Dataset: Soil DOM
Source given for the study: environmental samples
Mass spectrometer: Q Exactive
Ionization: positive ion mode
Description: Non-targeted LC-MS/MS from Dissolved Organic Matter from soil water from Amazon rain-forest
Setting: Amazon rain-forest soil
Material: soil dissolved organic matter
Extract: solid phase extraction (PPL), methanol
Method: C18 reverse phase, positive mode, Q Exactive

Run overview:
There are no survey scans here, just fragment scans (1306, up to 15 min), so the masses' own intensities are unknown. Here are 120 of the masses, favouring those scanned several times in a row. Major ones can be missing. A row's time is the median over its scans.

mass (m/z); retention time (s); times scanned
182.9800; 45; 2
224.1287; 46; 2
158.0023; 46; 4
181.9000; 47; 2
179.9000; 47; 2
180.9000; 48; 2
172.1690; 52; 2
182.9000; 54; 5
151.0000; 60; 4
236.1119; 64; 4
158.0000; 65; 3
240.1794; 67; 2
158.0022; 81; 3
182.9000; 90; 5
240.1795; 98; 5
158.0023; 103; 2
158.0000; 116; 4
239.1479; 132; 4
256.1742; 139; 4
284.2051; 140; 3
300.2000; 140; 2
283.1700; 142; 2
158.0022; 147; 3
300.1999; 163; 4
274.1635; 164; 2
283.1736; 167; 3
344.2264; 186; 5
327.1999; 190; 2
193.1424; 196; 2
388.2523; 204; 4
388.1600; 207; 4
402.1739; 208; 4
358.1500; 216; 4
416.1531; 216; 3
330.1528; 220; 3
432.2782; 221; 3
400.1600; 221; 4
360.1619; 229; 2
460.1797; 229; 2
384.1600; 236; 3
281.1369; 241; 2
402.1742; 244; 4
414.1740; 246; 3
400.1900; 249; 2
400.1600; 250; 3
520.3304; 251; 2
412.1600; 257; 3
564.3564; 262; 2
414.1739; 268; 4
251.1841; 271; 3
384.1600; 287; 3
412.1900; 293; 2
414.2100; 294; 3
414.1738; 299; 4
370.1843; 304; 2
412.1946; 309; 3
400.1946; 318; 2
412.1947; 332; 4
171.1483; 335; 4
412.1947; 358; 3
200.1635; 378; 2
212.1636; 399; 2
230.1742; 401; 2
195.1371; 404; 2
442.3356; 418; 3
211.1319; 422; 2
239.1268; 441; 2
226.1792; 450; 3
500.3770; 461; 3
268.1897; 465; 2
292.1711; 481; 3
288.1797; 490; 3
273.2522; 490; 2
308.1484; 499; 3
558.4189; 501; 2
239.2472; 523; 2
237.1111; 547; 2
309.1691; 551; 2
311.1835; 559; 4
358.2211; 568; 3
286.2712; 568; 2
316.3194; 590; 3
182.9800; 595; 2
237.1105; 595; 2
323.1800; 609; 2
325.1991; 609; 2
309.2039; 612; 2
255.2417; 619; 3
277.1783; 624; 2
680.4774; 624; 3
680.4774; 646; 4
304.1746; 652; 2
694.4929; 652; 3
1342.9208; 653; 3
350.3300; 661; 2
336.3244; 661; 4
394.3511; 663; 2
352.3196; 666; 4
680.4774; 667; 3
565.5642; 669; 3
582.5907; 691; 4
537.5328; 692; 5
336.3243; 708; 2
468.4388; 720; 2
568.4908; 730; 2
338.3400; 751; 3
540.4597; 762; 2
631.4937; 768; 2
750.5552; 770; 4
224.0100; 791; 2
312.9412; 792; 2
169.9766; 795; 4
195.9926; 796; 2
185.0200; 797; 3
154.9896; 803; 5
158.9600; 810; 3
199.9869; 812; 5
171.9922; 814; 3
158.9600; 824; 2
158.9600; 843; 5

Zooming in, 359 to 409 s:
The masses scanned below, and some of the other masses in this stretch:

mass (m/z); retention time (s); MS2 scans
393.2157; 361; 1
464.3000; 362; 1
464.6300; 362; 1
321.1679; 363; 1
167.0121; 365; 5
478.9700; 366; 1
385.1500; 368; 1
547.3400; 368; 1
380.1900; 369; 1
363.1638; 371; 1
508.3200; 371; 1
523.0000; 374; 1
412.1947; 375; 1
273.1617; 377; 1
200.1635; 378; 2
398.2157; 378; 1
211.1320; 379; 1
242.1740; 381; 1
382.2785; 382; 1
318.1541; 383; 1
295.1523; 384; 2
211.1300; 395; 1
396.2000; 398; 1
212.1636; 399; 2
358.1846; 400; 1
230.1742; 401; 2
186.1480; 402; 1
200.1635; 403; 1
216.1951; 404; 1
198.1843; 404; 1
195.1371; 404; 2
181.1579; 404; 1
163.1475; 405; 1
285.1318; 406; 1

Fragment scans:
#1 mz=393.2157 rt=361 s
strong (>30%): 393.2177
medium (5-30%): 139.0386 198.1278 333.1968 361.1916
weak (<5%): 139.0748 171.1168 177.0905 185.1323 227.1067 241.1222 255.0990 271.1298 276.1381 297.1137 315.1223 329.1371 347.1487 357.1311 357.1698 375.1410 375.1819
Best ion formula, uncertain: C24H29N2O3+. A better scan would help confirm this.

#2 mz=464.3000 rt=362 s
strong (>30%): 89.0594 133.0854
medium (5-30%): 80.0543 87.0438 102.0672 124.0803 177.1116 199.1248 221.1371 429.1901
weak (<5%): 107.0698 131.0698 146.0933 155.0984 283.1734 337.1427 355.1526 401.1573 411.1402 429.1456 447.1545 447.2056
Low-mass fragments fit 133.0854 C6H13O3+, 89.0594 C4H9O2+, 87.0438 C4H7O2+. Often a marker: 133.0854 (polyethylene glycol unit), 89.0594 (polyethylene glycol unit); isomers are possible. Tentative formulas, best first: C26H42NO6+ 0.08. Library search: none.

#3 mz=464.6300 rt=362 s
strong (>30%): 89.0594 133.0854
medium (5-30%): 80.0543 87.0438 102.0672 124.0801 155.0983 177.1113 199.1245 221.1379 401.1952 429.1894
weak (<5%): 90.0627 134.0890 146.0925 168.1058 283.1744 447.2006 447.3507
Low-mass fragments fit 133.0854 C6H13O3+, 89.0594 C4H9O2+, 87.0438 C4H7O2+. Often a marker: 133.0854 (polyethylene glycol unit), 89.0594 (polyethylene glycol unit); isomers are possible. Formula: undetermined. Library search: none.

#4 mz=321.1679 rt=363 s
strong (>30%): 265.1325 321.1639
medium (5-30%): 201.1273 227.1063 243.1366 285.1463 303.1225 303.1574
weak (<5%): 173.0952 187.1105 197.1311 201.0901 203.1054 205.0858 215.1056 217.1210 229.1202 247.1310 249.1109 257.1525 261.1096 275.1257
Losses from the precursor: H2O to 303.1574, 2 H2O to 285.1463. Formula: undetermined. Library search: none.

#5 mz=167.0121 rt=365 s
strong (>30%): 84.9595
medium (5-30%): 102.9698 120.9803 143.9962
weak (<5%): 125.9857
Reads as inorganic or metal-containing ion. (p = 0.80)

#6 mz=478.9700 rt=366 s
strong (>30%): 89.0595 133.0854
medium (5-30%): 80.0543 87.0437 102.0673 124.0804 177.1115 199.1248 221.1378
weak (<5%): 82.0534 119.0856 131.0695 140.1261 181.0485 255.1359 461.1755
Low-mass fragments fit 133.0854 C6H13O3+, 89.0595 C4H9O2+, 87.0437 C4H7O2+. Often a marker: 133.0854 (polyethylene glycol unit), 89.0595 (polyethylene glycol unit); isomers are possible. Formula: undetermined. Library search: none.

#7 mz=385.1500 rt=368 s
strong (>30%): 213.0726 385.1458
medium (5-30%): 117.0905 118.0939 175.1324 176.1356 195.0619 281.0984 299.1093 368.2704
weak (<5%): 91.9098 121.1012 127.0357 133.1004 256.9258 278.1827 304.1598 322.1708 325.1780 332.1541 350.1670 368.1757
Low-mass fragments fit 133.1004 C10H13+, 117.0905 C6H13O2+. Formula: undetermined. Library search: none.

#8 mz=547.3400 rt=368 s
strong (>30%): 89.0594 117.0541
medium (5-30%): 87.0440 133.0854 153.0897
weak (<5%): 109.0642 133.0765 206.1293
Low-mass fragments fit 133.0854 C6H13O3+, 117.0541 C5H9O3+, 89.0594 C4H9O2+, 87.0440 C4H7O2+. Often a marker: 133.0854 (polyethylene glycol unit), 89.0594 (polyethylene glycol unit); isomers are possible. Formula: undetermined. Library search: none.

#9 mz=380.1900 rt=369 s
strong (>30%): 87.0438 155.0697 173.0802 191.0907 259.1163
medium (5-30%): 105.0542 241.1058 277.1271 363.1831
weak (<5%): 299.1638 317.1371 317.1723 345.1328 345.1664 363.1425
[M+NH4]+ of C16H26O9, probably CC(O)CC(=O)OC(C)CC(=O)OC(C)CC(=O)OC(C)CC(=O)O. (p = 0.71).
Chance of each structure for C16H26O9 [M+NH4]+: CC(O)CC(=O)OC(C)CC(=O)OC(C)CC(=O)OC(C)CC(=O)O (0.71); none of these (0.29)
Annotated peaks: 277.1271 C12H21O7+ loss of C4H9NO2; 259.1163 C12H19O6+ loss of C4H11NO3; 191.0907 C8H15O5+ loss of C8H15NO4; 173.0802 C8H13O4+; 155.0697 C8H11O3+; 105.0542 C4H9O3+; 87.0438 C4H7O2+

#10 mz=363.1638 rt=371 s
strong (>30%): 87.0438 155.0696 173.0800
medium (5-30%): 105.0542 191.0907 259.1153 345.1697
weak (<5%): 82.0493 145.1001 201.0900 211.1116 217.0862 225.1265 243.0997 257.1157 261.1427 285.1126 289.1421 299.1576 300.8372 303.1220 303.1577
Elutes with scan 9, and the two masses fit one molecule, C16H26O9, as [M+NH4]+ there and [M+H]+ here. Tentatively CC(O)CC(=O)OC(C)CC(=O)OC(C)CC(=O)OC(C)CC(=O)O (C16H26O9, [M+H]+). (p = 0.63). Class: Carboxylic acids and derivatives.
Chance of each structure for C16H26O9 [M+H]+: CC(O)CC(=O)OC(C)CC(=O)OC(C)CC(=O)OC(C)CC(=O)O (0.63); none of these (0.37)
Annotated peaks: 191.0907 C8H15O5+ loss of C8H12O4; 173.0800 C8H13O4+ loss of C8H14O5; 155.0696 C8H11O3+; 105.0542 C4H9O3+; 87.0438 C4H7O2+

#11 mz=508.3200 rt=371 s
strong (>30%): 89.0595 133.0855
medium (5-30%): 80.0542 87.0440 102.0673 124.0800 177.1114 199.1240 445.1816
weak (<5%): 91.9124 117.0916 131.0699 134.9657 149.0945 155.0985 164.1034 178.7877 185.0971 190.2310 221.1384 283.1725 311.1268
Low-mass fragments fit 133.0855 C6H13O3+, 89.0595 C4H9O2+, 87.0440 C4H7O2+. Often a marker: 133.0855 (polyethylene glycol unit), 89.0595 (polyethylene glycol unit); isomers are possible. Formula: undetermined. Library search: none.

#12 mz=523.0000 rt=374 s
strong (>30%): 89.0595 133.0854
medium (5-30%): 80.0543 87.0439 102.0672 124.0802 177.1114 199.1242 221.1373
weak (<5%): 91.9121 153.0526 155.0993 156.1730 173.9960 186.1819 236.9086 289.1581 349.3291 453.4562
Low-mass fragments fit 133.0854 C6H13O3+, 89.0595 C4H9O2+, 87.0439 C4H7O2+. Often a marker: 133.0854 (polyethylene glycol unit), 89.0595 (polyethylene glycol unit); isomers are possible. Formula: undetermined. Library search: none.

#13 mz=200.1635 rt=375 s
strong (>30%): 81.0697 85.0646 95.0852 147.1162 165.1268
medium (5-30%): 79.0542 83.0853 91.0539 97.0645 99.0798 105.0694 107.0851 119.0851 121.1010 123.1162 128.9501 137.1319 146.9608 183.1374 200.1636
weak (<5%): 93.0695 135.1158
The ion is C11H22NO2+. (p = 0.96).
Annotated peaks: 200.1636 C11H22NO2+ precursor; 183.1374 C11H19O2+ loss of NH3; 165.1268 C11H17O+ loss of H2O + NH3; 147.1162 C11H15+ loss of 2 H2O + NH3; 137.1319 C10H17+ loss of CH5NO2; 123.1162 C9H15+ loss of C2H7NO2; 121.1010 C9H13+; 119.0851 C9H11+; 107.0851 C8H11+; 105.0694 C8H9+; 99.0798 C6H11O+ loss of C5H11NO; 97.0645 C6H9O+ loss of C5H13NO; 95.0852 C7H11+ loss of C4H11NO2; 91.0539 C7H7+; 85.0646 C5H9O+ loss of C6H13NO; 83.0853 C6H11+ loss of C5H11NO2; 81.0697 C6H9+ loss of C5H13NO2; 79.0542 C6H7+

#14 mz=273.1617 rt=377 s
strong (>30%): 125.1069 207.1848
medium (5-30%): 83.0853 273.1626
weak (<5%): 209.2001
Best ion formula, uncertain: C13H25N2O2S+. (p = 0.64).
Chance of each structure for C13H24N2O2S [M+H]+: (cyclohexylamino)-cyclohexyliminomethanesulfinic acid, O=S(O)C(=NC1CCCCC1)NC1CCCCC1 (0.42); none of these (0.58)
Annotated peaks: 273.1626 C13H25N2O2S+ precursor; 207.1848 C13H23N2+ loss of H2O2S; 125.1069 C7H13N2+ loss of C6H12O2S; 83.0853 C6H11+ loss of C7H14N2O2S

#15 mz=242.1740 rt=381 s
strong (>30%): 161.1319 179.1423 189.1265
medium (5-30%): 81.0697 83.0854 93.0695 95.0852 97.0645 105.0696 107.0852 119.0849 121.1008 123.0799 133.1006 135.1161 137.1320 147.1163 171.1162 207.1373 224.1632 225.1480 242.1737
The ion is C13H24NO3+. (p = 0.99).
Annotated peaks: 242.1737 C13H24NO3+ precursor; 225.1480 C13H21O3+ loss of NH3; 224.1632 C13H22NO2+ loss of H2O; 207.1373 C13H19O2+ loss of H2O + NH3; 189.1265 C13H17O+ loss of 2 H2O + NH3; 179.1423 C12H19O+ loss of CH5NO2; 171.1162 C13H15+; 161.1319 C12H17+; 147.1163 C11H15+; 137.1320 C10H17+ loss of C3H7NO3; 135.1161 C10H15+ loss of C3H9NO3; 133.1006 C10H13+; 123.0799 C8H11O+ loss of C5H13NO2; 121.1008 C9H13+ loss of C4H11NO3; 119.0849 C9H11+; 107.0852 C8H11+ loss of C5H13NO3; 105.0696 C8H9+; 97.0645 C6H9O+ loss of C7H15NO2; 95.0852 C7H11+ loss of C6H13NO3; 93.0695 C7H9+ loss of C6H15NO3; 83.0854 C6H11+ loss of C7H13NO3; 81.0697 C6H9+ loss of C7H15NO3

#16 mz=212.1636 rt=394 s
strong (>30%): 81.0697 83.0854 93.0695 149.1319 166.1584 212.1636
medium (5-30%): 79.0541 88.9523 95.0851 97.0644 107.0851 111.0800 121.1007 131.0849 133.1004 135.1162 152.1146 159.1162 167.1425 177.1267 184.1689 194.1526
The ion is C12H22NO2+. (p = 1.00).
Annotated peaks: 212.1636 C12H22NO2+ precursor; 194.1526 C12H20NO+ loss of H2O; 184.1689 C11H22NO+ loss of CO; 177.1267 C12H17O+ loss of H2O + NH3; 167.1425 C11H19O+ loss of CH3NO; 166.1584 C11H20N+ loss of CH2O2; 159.1162 C12H15+ loss of 2 H2O + NH3; 149.1319 C11H17+ loss of CH5NO2; 135.1162 C10H15+ loss of C2H7NO2; 133.1004 C10H13+; 131.0849 C10H11+; 121.1007 C9H13+ loss of C3H9NO2; 111.0800 C7H11O+ loss of C5H11NO; 107.0851 C8H11+ loss of C4H11NO2; 97.0644 C6H9O+ loss of C6H13NO; 95.0851 C7H11+ loss of C5H11NO2; 93.0695 C7H9+ loss of C5H13NO2; 83.0854 C6H11+ loss of C6H11NO2; 81.0697 C6H9+ loss of C6H13NO2; 79.0541 C6H7+ loss of C6H15NO2

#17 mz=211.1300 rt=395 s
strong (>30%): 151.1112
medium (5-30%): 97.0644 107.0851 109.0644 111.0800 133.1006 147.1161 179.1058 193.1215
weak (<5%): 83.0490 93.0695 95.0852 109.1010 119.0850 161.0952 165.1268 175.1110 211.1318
The ion is C12H19O3+. (p = 0.92).
Annotated peaks: 211.1318 C12H19O3+ precursor; 193.1215 C12H17O2+ loss of H2O; 179.1058 C11H15O2+ loss of CH4O; 175.1110 C12H15O+ loss of 2 H2O; 151.1112 C10H15O+ loss of C2H4O2; 147.1161 C11H15+ loss of CH2O2 + H2O; 133.1006 C10H13+ loss of C2H6O3; 111.0800 C7H11O+ loss of C5H8O2; 109.0644 C7H9O+ loss of C5H10O2; 107.0851 C8H11+ loss of C4H8O3; 97.0644 C6H9O+ loss of C6H10O2

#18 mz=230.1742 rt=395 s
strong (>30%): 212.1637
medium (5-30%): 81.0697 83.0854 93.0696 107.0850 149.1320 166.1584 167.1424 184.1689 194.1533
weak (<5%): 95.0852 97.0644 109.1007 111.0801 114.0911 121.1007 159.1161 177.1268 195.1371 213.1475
Likely formula C12H23NO3 ([M+H]+, ion C12H24NO3+). (p = 0.98).
Chance of each structure for C12H23NO3 [M+H]+: 12-amino-12-oxododecanoic acid, NC(=O)CCCCCCCCCCC(=O)O (in silico) (0.21); none of these (0.79)
Annotated peaks: 212.1637 C12H22NO2+ loss of H2O; 194.1533 C12H20NO+ loss of 2 H2O; 184.1689 C11H22NO+ loss of CH2O2; 167.1424 C11H19O+ loss of CH5NO2; 166.1584 C11H20N+ loss of CH2O2 + H2O; 149.1320 C11H17+; 107.0850 C8H11+; 93.0696 C7H9+; 83.0854 C6H11+ loss of C6H13NO3; 81.0697 C6H9+ loss of C6H15NO3

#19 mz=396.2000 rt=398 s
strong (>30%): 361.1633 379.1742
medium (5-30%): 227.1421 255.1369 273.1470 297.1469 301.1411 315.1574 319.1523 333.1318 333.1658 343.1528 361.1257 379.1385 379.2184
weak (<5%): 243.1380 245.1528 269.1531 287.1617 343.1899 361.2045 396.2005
Likely formula C20H26O7 ([M+NH4]+, ion C20H30NO7+). (p = 0.94).
Annotated peaks: 396.2005 C20H30NO7+ precursor; 379.1742 C20H27O7+ loss of NH3; 361.1633 C20H25O6+ loss of H2O + NH3; 343.1528 C20H23O5+ loss of 2 H2O + NH3; 333.1318 C18H21O6+; 319.1523 C18H23O5+ loss of C2H7NO2; 315.1574 C19H23O4+; 297.1469 C19H21O3+; 273.1470 C17H21O3+ loss of C3H9NO4; 269.1531 C18H21O2+; 255.1369 C17H19O2+; 245.1528 C16H21O2+ loss of C4H9NO5; 243.1380 C16H19O2+ loss of C4H11NO5; 227.1421 C16H19O+ loss of C4H11NO6

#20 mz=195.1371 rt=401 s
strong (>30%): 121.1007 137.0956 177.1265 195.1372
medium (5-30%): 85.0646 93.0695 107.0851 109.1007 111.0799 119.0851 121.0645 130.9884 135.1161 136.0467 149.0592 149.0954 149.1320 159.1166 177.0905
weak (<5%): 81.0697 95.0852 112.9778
The ion is C12H19O2+. (p = 1.00).
Annotated peaks: 195.1372 C12H19O2+ precursor; 177.1265 C12H17O+ loss of H2O; 159.1166 C12H15+ loss of 2 H2O; 149.1320 C11H17+ loss of CH2O2; 149.0954 C10H13O+ loss of C2H6O; 137.0956 C9H13O+ loss of C3H6O; 135.1161 C10H15+ loss of C2H4O2; 121.1007 C9H13+ loss of C3H6O2; 121.0645 C8H9O+ loss of C4H10O; 119.0851 C9H11+ loss of C3H8O2; 111.0799 C7H11O+ loss of C5H8O; 109.1007 C8H13+ loss of C4H6O2; 107.0851 C8H11+ loss of C4H8O2; 95.0852 C7H11+ loss of C5H8O2; 93.0695 C7H9+ loss of C5H10O2; 85.0646 C5H9O+ loss of C7H10O

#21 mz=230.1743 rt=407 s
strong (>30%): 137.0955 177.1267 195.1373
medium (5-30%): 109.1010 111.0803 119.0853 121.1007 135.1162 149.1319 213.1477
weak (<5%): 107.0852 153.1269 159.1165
Likely formula C12H20O3 ([M+NH4]+, ion C12H24NO3+). (p = 0.97). Class: Lactones.
Annotated peaks: 213.1477 C12H21O3+ loss of NH3; 195.1373 C12H19O2+ loss of H2O + NH3; 177.1267 C12H17O+ loss of 2 H2O + NH3; 149.1319 C11H17+; 137.0955 C9H13O+; 135.1162 C10H15+; 121.1007 C9H13+; 119.0853 C9H11+; 111.0803 C7H11O+ loss of C5H13NO2; 109.1010 C8H13+ loss of C4H11NO3; 107.0852 C8H11+

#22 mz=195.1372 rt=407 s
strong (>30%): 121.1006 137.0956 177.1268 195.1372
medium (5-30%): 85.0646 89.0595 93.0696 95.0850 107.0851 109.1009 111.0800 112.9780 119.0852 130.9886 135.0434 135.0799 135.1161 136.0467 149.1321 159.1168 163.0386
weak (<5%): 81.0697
Elutes with scan 21, and together they fit one molecule, C12H20O3, as [M+NH4]+ there and [M+H-H2O]+ here. The ion is then C12H19O2+.
Annotated peaks: 195.1372 C12H19O2+ precursor; 177.1268 C12H17O+ loss of H2O; 159.1168 C12H15+ loss of 2 H2O; 149.1321 C11H17+ loss of CH2O2; 137.0956 C9H13O+ loss of C3H6O; 135.1161 C10H15+ loss of C2H4O2; 135.0799 C9H11O+ loss of C3H8O; 121.1006 C9H13+ loss of C3H6O2; 119.0852 C9H11+ loss of C3H8O2; 111.0800 C7H11O+ loss of C5H8O; 109.1009 C8H13+ loss of C4H6O2; 107.0851 C8H11+ loss of C4H8O2; 95.0850 C7H11+ loss of C5H8O2; 93.0696 C7H9+ loss of C5H10O2; 85.0646 C5H9O+ loss of C7H10O; 81.0697 C6H9+ loss of C6H10O2

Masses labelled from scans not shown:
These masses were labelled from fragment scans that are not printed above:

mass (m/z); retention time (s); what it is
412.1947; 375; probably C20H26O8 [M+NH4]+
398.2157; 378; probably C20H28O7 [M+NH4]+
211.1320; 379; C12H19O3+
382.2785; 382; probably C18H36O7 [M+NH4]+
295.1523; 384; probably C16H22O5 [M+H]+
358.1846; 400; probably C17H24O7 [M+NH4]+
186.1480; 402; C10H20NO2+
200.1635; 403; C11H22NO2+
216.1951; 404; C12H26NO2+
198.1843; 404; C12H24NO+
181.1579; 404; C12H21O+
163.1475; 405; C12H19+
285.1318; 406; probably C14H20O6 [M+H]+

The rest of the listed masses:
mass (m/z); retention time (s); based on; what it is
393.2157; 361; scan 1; tentatively C24H29N2O3+
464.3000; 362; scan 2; not assigned
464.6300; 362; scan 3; not assigned
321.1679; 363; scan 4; not assigned
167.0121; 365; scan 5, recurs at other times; probably an inorganic or metal-containing ion (perhaps background, or a peak's tail)
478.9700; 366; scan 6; not assigned
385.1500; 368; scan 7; not assigned
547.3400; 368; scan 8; not assigned
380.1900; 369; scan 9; likely CC(O)CC(=O)OC(C)CC(=O)OC(C)CC(=O)OC(C)CC(=O)O, C16H26O9 [M+NH4]+
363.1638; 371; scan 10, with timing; probably [M+H]+ of the molecule that gives 380.1900 (C16H26O9)
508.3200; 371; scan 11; not assigned
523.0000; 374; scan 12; not assigned
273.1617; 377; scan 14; tentatively C13H25N2O2S+
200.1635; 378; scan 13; C11H22NO2+
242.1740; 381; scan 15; C13H24NO3+
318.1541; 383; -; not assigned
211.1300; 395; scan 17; C12H19O3+
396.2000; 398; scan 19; probably C20H26O7 [M+NH4]+
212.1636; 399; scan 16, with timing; probably [M+H-H2O]+ of the molecule that gives 230.1742 (C12H23NO3)
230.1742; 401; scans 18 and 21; probably C12H23NO3 [M+H]+
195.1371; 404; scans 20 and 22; C12H19O2+

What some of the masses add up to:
- At 369 s, 2 masses probably come from one molecule, likely CC(O)CC(=O)OC(C)CC(=O)OC(C)CC(=O)OC(C)CC(=O)O (C16H26O9): 380.1900 [M+NH4]+ and 363.1638 [M+H]+.
- At 401 s, 2 masses probably come from one molecule, C12H23NO3: 230.1742 [M+H]+ and 212.1636 [M+H-H2O]+.